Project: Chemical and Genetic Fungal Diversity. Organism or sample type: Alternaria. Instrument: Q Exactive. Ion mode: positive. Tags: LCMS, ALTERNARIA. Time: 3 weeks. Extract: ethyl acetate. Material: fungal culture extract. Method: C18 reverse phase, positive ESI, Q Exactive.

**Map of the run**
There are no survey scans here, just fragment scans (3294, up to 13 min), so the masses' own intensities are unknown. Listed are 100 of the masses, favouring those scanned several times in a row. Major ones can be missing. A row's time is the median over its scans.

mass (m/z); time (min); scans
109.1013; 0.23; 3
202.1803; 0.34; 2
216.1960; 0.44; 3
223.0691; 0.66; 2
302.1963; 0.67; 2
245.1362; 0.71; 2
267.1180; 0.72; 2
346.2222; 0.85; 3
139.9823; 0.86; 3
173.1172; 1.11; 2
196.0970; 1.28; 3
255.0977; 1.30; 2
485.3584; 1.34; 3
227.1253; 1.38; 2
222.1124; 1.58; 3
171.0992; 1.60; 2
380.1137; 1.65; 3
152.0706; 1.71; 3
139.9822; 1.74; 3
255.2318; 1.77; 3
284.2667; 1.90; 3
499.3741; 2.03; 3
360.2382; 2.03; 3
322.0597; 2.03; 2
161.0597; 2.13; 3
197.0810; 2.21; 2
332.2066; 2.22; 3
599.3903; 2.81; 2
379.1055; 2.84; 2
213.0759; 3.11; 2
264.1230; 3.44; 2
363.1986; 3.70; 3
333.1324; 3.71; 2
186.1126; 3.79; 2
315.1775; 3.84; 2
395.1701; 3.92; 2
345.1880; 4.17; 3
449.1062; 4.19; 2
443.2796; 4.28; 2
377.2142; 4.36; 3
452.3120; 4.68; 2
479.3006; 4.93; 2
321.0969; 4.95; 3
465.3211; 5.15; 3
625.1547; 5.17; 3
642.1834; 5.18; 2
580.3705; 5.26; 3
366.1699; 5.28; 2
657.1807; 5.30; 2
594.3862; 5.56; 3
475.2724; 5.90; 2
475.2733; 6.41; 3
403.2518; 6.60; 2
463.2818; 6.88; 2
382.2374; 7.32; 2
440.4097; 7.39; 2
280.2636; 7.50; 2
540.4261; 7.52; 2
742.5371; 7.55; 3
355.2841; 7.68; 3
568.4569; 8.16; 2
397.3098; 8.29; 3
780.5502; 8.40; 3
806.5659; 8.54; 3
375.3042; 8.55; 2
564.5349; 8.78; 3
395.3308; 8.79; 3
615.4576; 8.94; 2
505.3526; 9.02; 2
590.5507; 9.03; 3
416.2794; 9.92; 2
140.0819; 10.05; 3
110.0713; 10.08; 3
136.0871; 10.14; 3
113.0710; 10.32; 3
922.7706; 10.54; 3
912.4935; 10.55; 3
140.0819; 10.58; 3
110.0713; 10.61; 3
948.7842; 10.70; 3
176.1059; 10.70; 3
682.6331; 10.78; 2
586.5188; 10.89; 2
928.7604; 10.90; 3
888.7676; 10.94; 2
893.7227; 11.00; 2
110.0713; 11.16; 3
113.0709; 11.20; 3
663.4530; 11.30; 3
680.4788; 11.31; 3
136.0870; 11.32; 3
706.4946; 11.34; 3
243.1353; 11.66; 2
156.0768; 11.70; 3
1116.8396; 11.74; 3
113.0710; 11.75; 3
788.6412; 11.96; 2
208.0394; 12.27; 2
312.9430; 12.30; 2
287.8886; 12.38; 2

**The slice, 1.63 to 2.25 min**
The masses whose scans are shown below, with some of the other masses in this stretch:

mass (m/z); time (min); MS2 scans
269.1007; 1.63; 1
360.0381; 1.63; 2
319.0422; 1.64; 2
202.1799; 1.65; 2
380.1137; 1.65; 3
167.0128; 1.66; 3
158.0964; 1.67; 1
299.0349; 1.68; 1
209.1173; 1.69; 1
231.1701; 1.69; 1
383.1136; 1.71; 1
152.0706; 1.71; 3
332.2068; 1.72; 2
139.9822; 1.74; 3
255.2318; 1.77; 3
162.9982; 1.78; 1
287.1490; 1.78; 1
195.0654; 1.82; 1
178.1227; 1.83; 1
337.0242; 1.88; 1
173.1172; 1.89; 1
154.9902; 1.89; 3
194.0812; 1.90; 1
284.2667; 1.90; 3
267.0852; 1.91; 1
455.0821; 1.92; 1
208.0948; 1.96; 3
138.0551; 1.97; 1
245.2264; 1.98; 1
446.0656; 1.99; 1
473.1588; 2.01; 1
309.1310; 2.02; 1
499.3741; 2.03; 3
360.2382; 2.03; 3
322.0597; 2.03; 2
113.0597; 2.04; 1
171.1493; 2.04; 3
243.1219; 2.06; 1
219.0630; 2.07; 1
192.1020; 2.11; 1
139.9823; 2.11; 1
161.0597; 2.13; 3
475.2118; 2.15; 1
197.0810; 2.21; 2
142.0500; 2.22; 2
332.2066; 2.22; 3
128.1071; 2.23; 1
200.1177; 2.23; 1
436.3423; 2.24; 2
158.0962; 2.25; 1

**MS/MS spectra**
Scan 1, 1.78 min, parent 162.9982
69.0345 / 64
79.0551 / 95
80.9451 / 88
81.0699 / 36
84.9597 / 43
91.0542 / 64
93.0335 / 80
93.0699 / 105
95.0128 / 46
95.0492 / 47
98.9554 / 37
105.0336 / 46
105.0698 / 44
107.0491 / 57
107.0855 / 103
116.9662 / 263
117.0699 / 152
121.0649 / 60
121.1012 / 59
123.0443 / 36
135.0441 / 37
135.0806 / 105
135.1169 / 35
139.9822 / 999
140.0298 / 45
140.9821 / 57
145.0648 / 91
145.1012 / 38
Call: Likely inorganic or metal-containing ion. This scan alone may not settle the call.

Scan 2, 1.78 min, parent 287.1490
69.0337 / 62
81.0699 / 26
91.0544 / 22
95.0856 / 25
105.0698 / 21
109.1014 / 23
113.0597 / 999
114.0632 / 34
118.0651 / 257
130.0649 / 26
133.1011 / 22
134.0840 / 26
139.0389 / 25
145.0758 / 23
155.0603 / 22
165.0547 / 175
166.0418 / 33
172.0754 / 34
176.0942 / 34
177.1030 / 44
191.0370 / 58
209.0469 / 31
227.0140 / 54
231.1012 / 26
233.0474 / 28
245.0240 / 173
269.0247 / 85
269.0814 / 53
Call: [M+H]+ of C14H22O6; best candidate, uncertain: C=C(C)C(=O)OCCOCCOCCOC(=O)C(=C)C.
Structure candidates for C14H22O6 [M+H]+, most likely first: 0.62 C=C(C)C(=O)OCCOCCOCCOC(=O)C(=C)C; 0.38 not listed
Assigned peaks: 113.0597 C6H9O2+; 69.0337 C4H5O+

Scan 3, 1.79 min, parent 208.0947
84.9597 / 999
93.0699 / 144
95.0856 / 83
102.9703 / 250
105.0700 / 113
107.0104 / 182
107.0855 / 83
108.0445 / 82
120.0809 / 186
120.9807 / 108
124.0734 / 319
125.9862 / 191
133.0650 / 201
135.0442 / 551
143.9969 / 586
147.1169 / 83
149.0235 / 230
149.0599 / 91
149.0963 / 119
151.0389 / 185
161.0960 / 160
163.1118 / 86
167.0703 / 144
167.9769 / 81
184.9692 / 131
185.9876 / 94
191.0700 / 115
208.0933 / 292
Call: Ion formula probably C9H15NNaO3+. This ion alone may not settle the call. Some main peaks are unassigned, so the spectrum may be mixed.

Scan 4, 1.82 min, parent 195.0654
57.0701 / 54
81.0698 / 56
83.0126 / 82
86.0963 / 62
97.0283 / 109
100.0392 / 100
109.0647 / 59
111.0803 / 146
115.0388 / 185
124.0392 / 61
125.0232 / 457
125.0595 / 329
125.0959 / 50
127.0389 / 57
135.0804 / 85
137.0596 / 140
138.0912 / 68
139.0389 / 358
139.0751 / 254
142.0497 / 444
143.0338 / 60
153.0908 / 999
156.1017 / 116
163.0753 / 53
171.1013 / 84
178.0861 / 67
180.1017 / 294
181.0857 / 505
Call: Likely formula C10H10O4 ([M+H]+, ion C10H11O4+). Some main peaks are unassigned, so the spectrum may be mixed.

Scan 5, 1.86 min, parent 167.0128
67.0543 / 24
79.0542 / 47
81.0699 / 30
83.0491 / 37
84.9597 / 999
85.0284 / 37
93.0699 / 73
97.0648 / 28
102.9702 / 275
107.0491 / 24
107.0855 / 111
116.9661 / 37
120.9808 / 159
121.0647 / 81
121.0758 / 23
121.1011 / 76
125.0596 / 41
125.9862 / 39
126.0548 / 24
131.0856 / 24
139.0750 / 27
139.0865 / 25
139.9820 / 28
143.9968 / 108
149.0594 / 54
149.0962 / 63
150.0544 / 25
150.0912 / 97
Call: Likely calcium adduct ion: CaC5H7N2O2+. This scan alone may not settle the call.

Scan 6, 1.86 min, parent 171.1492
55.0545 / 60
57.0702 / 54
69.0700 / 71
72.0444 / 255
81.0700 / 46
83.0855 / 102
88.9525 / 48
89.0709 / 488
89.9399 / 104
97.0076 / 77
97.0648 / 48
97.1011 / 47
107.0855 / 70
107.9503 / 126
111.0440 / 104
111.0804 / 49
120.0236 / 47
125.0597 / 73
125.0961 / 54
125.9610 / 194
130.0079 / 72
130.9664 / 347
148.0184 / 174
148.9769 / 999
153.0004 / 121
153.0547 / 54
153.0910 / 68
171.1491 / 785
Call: Ion formula probably C9H19N2O+. Some main peaks are unassigned, so the spectrum may be mixed.

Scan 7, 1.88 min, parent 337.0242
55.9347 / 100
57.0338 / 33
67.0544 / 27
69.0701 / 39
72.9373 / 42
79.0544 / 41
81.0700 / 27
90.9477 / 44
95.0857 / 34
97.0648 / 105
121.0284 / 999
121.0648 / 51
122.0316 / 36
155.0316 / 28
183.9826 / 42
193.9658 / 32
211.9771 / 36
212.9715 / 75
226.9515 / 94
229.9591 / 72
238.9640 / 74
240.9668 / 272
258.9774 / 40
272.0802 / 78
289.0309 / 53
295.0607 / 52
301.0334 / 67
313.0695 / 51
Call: Likely iron adduct ion: FeC13H15NO6+. This scan alone may not settle the call.

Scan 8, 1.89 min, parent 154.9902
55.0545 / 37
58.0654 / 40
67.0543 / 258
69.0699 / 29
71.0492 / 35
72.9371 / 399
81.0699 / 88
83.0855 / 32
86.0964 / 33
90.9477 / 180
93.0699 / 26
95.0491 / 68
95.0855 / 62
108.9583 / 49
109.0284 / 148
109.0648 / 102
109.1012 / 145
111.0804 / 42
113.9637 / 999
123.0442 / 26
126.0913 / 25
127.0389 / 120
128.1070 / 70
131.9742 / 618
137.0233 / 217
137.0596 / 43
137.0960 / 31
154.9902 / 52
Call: Likely iron adduct ion: FeC4H7N2O+.

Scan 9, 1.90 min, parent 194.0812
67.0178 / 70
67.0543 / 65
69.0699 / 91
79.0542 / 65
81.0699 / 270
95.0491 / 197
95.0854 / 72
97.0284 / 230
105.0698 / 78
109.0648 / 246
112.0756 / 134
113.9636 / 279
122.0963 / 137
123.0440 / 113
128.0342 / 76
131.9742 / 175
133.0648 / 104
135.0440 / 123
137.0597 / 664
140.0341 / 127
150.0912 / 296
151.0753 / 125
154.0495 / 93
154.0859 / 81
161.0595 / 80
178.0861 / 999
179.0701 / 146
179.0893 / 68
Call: The ion is C10H12NO3+.
Assigned peaks: 154.0495 C7H8NO3+ loss of C3H4; 151.0753 C9H11O2+ loss of HNCO; 150.0912 C9H12NO+ loss of CO2; 140.0341 C6H6NO3+ loss of C4H6; 137.0597 C8H9O2+ loss of C2H3NO; 135.0440 C8H7O2+ loss of C2H5NO; 133.0648 C9H9O+ loss of CH3NO2; 128.0342 C5H6NO3+ loss of C5H6; 123.0440 C7H7O2+ loss of C3H5NO; 122.0963 C8H12N+ loss of C2O3; 112.0756 C6H10NO+ loss of C4H2O2; 109.0648 C7H9O+ loss of C3H3NO2; 105.0698 C8H9+ loss of C2H3NO3; 97.0284 C5H5O2+ loss of C5H7NO; 95.0854 C7H11+ loss of C3HNO3; 95.0491 C6H7O+ loss of C4H5NO2; 81.0699 C6H9+; 79.0542 C6H7+; 69.0699 C5H9+; 67.0543 C5H7+; 67.0178 C4H3O+

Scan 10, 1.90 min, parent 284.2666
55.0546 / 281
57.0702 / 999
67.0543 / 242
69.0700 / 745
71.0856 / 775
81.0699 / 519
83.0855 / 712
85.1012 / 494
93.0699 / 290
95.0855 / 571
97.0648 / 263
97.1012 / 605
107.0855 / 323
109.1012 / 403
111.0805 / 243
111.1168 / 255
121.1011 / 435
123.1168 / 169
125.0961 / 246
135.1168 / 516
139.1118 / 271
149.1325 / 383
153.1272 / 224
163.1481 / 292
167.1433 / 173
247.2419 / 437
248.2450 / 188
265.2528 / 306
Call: Ion formula probably C18H35O2+. The selected precursor is its M+1 isotope peak.

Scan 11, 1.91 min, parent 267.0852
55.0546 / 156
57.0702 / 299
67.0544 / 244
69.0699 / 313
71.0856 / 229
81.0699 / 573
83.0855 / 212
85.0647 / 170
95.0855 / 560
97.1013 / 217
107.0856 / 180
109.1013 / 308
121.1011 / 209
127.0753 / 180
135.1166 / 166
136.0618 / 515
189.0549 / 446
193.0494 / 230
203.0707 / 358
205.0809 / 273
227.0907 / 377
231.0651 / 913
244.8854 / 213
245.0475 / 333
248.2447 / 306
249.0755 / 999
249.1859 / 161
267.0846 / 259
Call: Ion formula probably C13H15O6+. This scan alone may not settle the call.
Assigned peaks: 267.0846 C13H15O6+ (precursor); 249.0755 C13H13O5+ loss of H2O; 231.0651 C13H11O4+ loss of 2 H2O; 203.0707 C12H11O3+ loss of CH2O2 + H2O; 193.0494 C10H9O4+ loss of C3H6O2; 189.0549 C11H9O3+ loss of C2H6O3; 135.1166 C10H15+; 127.0753 C7H11O2+; 121.1011 C9H13+; 107.0856 C8H11+; 95.0855 C7H11+; 85.0647 C5H9O+; 83.0855 C6H11+; 81.0699 C6H9+; 71.0856 C5H11+; 69.0699 C5H9+; 67.0544 C5H7+; 57.0702 C4H9+; 55.0546 C4H7+

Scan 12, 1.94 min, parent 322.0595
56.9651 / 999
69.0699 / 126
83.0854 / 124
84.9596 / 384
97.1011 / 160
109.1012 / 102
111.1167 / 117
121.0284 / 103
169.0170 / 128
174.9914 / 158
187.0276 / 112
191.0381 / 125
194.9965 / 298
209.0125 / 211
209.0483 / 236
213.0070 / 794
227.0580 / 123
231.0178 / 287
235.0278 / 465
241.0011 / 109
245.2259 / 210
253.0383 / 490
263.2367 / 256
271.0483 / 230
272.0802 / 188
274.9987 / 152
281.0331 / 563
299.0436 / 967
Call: Likely calcium adduct ion: CaC13H16NO6+.

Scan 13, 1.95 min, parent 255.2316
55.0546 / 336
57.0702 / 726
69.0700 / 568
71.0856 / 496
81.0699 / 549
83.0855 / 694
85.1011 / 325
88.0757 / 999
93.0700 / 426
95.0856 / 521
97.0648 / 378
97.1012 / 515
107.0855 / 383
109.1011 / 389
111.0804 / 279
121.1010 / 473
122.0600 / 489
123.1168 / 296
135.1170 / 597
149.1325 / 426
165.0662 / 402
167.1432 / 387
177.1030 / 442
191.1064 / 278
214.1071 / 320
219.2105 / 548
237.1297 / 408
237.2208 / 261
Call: The ion is C16H31O2+. Likely class: Fatty Acyls.
Assigned peaks: 237.2208 C16H29O+ loss of H2O; 219.2105 C16H27+ loss of 2 H2O; 167.1432 C11H19O+ loss of C5H12O; 135.1170 C10H15+; 123.1168 C9H15+; 121.1010 C9H13+; 111.0804 C7H11O+; 109.1011 C8H13+; 107.0855 C8H11+; 97.1012 C7H13+; 97.0648 C6H9O+; 95.0856 C7H11+; 93.0700 C7H9+; 85.1011 C6H13+; 83.0855 C6H11+; 81.0699 C6H9+; 71.0856 C5H11+; 69.0700 C5H9+; 57.0702 C4H9+; 55.0546 C4H7+

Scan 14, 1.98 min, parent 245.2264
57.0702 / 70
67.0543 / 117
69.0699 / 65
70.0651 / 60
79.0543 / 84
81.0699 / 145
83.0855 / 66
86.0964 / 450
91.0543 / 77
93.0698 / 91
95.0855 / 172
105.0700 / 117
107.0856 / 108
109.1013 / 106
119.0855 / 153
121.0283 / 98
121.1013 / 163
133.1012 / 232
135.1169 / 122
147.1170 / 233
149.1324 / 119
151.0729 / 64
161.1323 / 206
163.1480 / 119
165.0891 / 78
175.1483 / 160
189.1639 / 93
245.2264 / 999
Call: Mass differences fit C4H8 to 189.1639. Low-mass fragments fit 163.1480 C12H19+, 161.1323 C12H17+, 149.1324 C11H17+, 147.1170 C11H15+, 135.1169 C10H15+, 133.1012 C10H13+, 121.1013 C9H13+, 119.0855 C9H11+, 109.1013 C8H13+, 107.0856 C8H11+, 105.0700 C8H9+, 95.0855 C7H11+, 93.0698 C7H9+, 91.0543 C7H7+, 83.0855 C6H11+, 81.0699 C6H9+, 79.0543 C6H7+, 69.0699 C5H9+, 67.0543 C5H7+, 57.0702 C4H9+. Possible markers: 91.0543 (benzyl or tropylium).

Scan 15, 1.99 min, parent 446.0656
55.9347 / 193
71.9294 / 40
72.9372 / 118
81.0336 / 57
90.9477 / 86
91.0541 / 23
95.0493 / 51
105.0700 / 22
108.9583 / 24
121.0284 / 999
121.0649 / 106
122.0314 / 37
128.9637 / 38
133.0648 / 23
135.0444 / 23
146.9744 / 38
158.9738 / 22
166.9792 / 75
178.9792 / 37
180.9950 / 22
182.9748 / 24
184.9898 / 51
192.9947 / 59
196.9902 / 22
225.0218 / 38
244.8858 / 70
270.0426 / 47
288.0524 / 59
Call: Low-mass fragments fit 121.0649 C8H9O+, 95.0493 C6H7O+, 81.0336 C5H5O+. Candidate ion formulas, none certain: C19H16N3O8S+ 0.28.

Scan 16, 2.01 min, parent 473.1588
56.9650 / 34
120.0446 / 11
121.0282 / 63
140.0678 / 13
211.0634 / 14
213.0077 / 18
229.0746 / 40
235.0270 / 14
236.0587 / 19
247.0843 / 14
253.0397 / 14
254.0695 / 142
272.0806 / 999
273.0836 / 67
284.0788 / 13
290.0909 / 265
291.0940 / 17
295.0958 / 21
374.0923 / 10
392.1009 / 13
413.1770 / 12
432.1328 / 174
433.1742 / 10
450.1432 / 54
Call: Candidate ion formulas, none certain: C20H29N2O9S+ 0.25.

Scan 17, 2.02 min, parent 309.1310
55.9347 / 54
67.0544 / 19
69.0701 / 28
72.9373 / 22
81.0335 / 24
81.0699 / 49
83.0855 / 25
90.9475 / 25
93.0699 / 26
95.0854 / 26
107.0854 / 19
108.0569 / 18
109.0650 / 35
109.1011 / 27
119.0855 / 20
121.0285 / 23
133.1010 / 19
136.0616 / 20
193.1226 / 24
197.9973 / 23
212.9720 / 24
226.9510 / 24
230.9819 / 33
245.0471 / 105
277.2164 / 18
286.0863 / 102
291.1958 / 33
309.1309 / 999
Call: The ion is C14H22NaO6+. This scan alone may not settle the call.

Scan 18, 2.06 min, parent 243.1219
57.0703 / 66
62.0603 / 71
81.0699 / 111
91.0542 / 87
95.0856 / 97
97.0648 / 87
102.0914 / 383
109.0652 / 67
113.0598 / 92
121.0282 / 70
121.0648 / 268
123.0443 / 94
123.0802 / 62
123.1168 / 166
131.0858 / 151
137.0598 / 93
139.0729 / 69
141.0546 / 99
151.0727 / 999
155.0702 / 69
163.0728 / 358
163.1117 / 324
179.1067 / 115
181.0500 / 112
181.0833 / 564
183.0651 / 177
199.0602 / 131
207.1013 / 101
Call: Ion formula probably C12H19O5+. This ion alone may not settle the call.

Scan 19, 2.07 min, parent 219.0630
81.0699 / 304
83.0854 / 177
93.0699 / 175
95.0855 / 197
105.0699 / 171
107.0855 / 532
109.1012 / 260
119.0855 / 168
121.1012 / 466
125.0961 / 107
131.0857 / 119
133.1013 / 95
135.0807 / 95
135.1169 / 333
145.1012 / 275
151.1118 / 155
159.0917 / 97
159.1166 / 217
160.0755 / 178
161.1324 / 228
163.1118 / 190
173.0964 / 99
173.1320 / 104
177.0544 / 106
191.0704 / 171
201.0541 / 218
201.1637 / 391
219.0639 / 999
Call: Ion formula probably C10H12NaO4+. This scan alone may not settle the call.

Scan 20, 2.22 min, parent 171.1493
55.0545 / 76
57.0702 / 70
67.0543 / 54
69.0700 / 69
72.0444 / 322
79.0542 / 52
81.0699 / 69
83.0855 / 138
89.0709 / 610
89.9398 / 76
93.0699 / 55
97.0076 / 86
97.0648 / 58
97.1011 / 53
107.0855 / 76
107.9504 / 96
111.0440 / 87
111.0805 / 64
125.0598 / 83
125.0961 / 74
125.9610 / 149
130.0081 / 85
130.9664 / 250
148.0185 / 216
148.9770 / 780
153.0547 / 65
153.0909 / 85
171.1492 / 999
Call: Ion formula probably C9H19N2O+.

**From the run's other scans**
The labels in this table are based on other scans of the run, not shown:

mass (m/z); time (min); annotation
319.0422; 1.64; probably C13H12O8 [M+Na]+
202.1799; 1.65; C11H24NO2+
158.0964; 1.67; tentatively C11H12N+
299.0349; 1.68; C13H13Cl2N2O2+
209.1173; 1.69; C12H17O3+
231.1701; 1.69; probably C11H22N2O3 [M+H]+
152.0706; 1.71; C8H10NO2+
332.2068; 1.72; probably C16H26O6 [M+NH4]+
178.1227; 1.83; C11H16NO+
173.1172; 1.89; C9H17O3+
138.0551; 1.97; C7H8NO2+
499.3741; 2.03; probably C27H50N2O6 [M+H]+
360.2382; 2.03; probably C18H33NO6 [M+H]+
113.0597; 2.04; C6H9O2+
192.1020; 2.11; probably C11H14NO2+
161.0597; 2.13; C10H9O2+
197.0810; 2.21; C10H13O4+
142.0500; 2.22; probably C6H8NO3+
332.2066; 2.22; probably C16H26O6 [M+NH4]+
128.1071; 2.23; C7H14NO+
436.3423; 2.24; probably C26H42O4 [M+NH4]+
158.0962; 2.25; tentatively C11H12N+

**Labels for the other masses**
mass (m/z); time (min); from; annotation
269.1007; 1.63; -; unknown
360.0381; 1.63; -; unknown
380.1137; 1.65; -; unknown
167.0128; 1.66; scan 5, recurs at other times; probably a calcium adduct ion (perhaps background, or a peak's tail)
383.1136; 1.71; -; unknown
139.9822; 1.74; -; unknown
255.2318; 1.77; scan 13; C16H31O2+
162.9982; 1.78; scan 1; probably an inorganic or metal-containing ion
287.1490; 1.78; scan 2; tentatively C=C(C)C(=O)OCCOCCOCCOC(=O)C(=C)C, C14H22O6 [M+H]+, usually a lab contaminant
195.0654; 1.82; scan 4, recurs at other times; probably C10H10O4 [M+H]+ (the spectrum may be mixed) (perhaps background, or a peak's tail)
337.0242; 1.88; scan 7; probably an iron adduct ion
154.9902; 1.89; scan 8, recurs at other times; probably an iron adduct ion (perhaps background, or a peak's tail)
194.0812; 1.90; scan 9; C10H12NO3+
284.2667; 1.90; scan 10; perhaps an isotope peak of C18H35O2+
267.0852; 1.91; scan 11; tentatively C13H15O6+
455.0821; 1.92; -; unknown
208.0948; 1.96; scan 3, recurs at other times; tentatively C9H15NNaO3+ (the spectrum may be mixed) (perhaps background, or a peak's tail)
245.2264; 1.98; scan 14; unknown
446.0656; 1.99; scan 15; unknown
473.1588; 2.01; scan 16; unknown
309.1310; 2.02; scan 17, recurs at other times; probably C14H22NaO6+ (perhaps background, or a peak's tail)
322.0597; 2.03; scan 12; probably a calcium adduct ion
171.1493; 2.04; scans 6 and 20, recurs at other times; tentatively C9H19N2O+ (the spectrum may be mixed) (perhaps background, or a peak's tail)
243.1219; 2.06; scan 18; tentatively C12H19O5+
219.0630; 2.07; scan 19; tentatively C10H12NaO4+
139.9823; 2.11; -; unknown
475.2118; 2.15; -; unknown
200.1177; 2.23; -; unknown